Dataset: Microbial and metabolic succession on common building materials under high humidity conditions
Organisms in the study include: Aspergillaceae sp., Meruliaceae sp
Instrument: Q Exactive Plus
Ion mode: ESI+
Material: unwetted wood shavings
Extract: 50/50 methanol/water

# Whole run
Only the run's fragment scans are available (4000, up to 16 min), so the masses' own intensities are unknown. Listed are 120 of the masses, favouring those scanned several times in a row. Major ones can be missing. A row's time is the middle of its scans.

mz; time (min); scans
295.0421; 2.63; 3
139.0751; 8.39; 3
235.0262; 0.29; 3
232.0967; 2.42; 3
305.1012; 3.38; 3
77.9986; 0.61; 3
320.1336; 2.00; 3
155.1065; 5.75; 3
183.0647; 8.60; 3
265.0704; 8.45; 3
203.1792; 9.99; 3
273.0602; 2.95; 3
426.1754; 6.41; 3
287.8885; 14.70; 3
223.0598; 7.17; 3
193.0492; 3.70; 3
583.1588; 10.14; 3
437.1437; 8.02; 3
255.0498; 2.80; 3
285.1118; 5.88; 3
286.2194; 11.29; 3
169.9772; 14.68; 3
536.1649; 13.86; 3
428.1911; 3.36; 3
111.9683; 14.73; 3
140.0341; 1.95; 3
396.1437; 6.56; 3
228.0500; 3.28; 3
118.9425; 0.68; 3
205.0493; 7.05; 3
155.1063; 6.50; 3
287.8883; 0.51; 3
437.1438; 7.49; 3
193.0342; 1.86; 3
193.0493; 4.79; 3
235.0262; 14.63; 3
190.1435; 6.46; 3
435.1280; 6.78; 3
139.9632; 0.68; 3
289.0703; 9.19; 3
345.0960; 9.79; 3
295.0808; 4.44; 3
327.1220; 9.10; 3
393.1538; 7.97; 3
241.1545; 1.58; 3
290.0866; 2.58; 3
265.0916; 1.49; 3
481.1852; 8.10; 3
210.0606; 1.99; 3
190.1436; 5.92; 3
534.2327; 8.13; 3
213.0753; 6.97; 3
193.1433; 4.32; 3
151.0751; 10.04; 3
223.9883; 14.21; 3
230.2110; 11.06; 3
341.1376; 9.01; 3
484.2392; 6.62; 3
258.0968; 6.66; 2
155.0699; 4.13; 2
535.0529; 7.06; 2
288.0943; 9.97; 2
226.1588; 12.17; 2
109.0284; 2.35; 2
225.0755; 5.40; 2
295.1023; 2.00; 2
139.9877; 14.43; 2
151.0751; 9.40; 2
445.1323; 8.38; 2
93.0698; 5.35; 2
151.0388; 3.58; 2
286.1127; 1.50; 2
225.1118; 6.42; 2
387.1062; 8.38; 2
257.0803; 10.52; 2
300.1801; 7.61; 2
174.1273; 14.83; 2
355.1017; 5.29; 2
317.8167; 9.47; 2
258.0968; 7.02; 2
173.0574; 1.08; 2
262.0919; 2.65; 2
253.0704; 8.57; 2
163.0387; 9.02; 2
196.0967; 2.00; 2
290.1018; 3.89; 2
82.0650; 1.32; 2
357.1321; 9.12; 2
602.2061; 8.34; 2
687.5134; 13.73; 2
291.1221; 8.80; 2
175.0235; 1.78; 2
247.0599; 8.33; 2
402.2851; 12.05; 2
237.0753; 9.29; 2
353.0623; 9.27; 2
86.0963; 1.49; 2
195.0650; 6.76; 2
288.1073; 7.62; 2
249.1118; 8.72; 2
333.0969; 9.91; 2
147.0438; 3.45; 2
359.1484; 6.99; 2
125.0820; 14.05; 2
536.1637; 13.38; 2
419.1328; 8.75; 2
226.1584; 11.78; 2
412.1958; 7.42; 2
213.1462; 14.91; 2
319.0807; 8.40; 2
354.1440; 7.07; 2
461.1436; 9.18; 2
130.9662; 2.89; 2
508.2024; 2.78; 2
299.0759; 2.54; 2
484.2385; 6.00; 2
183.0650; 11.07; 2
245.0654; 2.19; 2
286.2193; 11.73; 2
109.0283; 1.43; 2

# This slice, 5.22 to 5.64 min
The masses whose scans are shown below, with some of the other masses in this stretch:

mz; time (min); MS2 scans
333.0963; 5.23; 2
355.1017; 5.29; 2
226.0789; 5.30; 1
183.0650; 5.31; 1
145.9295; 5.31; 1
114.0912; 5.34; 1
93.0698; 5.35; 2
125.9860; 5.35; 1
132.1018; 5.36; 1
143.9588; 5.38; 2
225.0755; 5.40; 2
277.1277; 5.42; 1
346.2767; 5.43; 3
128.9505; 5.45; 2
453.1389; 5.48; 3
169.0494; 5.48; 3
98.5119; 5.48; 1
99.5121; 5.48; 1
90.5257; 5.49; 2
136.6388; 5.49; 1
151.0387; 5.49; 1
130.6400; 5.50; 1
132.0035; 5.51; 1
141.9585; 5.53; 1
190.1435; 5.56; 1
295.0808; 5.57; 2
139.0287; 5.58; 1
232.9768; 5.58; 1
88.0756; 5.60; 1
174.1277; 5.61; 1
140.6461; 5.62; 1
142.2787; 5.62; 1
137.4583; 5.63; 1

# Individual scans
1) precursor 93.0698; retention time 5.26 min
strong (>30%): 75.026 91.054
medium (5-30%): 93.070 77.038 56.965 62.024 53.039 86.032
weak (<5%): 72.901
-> Assigned product ions: 77.038 C6H5+, 53.039 C4H5+. Ion formula C7H9+; adduct and structure open.

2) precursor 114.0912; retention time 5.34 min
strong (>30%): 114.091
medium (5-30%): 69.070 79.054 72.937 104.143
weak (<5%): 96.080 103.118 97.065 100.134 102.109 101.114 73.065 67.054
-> Fragments: 97.065 C6H9O+, 96.080 C6H10N+, 79.054 C6H7+, 69.070 C5H9+. Likely formula C6H11NO ([M+H]+, ion C6H12NO+). Confidence 0.78.
Candidates, with the chance of each:
0.14 Caprolactam, OC1=NCCCCC1 as [M+H]+
0.05 Aminocaproic acid, NCCCCCC(=O)O as [M+H-H2O]+
0.81 something else

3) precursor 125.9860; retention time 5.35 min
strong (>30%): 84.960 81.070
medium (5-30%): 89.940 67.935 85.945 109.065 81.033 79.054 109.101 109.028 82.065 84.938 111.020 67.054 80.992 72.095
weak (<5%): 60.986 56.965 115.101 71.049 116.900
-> No confident match or formula.

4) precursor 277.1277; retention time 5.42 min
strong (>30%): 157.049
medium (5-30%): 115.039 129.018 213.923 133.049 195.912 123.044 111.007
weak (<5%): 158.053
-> Peaks explained: 157.049 C7H9O4+, 133.049 C5H9O4+, 129.018 C5H5O4+, 115.039 C5H7O3+. Likely Triethyl citrate, CCOC(=O)CC(O)(CC(=O)OCC)C(=O)OCC (C12H20O7, [M+H]+). Confidence 0.75.
Candidates for C12H20O7 [M+H]+, with the chance of each:
0.75 Triethyl citrate, CCOC(=O)CC(O)(CC(=O)OCC)C(=O)OCC
0.25 something else

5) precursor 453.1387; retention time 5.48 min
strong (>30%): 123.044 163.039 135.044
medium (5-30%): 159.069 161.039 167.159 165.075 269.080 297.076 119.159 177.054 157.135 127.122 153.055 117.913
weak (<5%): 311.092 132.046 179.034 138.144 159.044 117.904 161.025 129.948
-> Peaks explained: 163.039 C9H7O3+, 123.044 C7H7O2+. [M+H]+ of C21H24O11; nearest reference O=C(c1ccc(O)c(C2OC(CO)C(O)C(O)C2O)c1O)C(O)Cc1ccc(O)c(O)c1, or a close isomer. Could also be O=C(Cc1ccc(O)c(O)c1)C(O)c1ccc(O)c(C2OC(CO)C(O)C(O)C2O)c1O.

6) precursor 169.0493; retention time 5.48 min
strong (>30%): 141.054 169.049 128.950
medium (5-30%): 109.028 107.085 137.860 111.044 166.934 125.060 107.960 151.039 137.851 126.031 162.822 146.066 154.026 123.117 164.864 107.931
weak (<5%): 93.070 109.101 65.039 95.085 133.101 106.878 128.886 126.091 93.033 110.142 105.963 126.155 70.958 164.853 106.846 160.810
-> Assigned ions: 141.054 C7H9O3+, 111.044 C6H7O2+, 109.028 C6H5O2+. Likely formula C8H8O4 ([M+H]+, ion C8H9O4+). Confidence 0.84.

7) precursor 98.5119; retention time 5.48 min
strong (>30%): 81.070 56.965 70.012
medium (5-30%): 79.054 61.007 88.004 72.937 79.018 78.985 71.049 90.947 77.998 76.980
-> No confident match or formula.

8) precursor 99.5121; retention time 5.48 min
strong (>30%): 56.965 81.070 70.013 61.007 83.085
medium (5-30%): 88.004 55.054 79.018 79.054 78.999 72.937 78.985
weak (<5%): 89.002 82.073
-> Unknown.

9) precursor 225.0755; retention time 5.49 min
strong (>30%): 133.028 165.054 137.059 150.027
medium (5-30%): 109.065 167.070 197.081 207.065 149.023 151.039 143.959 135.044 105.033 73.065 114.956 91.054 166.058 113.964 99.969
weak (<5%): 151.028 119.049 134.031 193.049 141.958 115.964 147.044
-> Assigned ions: 165.054 C9H9O3+, 137.059 C8H9O2+, 133.028 C8H5O2+, 109.065 C7H9O+. Likely formula C11H12O5 ([M+H]+, ion C11H13O5+). Confidence 0.93.

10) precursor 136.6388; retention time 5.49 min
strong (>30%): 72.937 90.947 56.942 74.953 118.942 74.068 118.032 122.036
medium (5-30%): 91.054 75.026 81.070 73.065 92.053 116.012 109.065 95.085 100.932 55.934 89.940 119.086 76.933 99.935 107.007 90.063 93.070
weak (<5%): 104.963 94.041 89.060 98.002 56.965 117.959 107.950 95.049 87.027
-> Unknown.

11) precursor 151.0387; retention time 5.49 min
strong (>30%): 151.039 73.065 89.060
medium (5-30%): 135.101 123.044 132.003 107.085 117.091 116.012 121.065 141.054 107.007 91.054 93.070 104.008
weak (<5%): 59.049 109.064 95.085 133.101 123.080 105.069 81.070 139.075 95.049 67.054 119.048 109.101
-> Ion formula C8H7O3+; adduct and structure open. This ion alone may not settle the call. Much of the strong signal is not assigned to this ion.

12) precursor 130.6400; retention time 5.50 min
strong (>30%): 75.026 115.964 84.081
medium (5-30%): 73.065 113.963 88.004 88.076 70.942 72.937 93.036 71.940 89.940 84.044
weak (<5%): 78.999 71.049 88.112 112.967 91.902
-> Not annotated.

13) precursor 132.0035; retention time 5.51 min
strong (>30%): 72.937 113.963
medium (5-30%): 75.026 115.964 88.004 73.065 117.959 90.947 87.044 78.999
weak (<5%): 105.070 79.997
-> Unknown.

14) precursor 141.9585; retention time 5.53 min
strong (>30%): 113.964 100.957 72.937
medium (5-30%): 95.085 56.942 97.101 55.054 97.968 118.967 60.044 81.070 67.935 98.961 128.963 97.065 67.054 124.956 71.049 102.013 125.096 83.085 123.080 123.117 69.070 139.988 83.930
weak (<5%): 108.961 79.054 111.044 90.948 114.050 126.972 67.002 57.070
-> Reads as iron adduct ion (FeC3H4NO2+). Confidence 0.97.

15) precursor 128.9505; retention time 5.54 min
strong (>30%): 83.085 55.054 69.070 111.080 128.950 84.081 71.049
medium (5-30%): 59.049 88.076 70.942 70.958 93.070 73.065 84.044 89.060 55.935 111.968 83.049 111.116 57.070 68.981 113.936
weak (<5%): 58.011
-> No annotation.

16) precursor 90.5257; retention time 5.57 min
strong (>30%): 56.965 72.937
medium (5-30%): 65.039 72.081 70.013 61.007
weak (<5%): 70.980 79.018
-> Unknown.

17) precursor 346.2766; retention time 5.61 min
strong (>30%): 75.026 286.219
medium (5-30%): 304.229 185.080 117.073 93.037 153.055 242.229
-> Ranked ion formulas (unconfirmed): C19H40NO2S+, score 0.61. The first would be C19H39NO2S as [M+H]+. Mass differences fit C3H6 to 304.229.

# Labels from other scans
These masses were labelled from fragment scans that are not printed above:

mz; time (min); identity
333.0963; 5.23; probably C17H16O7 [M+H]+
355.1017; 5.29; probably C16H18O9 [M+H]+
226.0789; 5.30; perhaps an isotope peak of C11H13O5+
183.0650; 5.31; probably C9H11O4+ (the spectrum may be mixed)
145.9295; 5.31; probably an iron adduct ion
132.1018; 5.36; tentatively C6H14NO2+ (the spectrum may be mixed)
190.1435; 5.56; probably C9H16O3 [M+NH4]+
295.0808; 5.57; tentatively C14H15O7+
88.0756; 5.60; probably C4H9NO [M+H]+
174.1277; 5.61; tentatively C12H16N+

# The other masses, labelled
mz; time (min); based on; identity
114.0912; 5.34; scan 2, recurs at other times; probably C6H11NO [M+H]+ (perhaps background, or a peak's tail)
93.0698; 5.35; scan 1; probably C7H9+
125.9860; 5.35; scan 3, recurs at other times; unknown (perhaps background, or a peak's tail)
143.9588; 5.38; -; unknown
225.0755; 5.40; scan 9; probably C11H12O5 [M+H]+
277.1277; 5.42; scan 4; likely Triethyl citrate, C12H20O7 [M+H]+, usually a lab contaminant
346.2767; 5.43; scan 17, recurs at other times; unknown (perhaps background, or a peak's tail)
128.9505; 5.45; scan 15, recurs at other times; unknown (perhaps background, or a peak's tail)
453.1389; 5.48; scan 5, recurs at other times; tentatively O=C(c1ccc(O)c(C2OC(CO)C(O)C(O)C2O)c1O)C(O)Cc1ccc(O)c(O)c1 or an isomer, C21H24O11 [M+H]+ (perhaps background, or a peak's tail)
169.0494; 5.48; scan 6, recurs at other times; probably C8H8O4 [M+H]+ (perhaps background, or a peak's tail)
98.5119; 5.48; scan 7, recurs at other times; unknown (perhaps background, or a peak's tail)
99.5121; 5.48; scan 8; unknown
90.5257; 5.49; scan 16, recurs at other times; unknown (perhaps background, or a peak's tail)
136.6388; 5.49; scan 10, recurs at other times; unknown (perhaps background, or a peak's tail)
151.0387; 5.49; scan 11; probably C8H7O3+ (the spectrum may be mixed)
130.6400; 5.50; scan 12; unknown
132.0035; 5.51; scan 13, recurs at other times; unknown (perhaps background, or a peak's tail)
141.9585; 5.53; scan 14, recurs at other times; probably an iron adduct ion (perhaps background, or a peak's tail)
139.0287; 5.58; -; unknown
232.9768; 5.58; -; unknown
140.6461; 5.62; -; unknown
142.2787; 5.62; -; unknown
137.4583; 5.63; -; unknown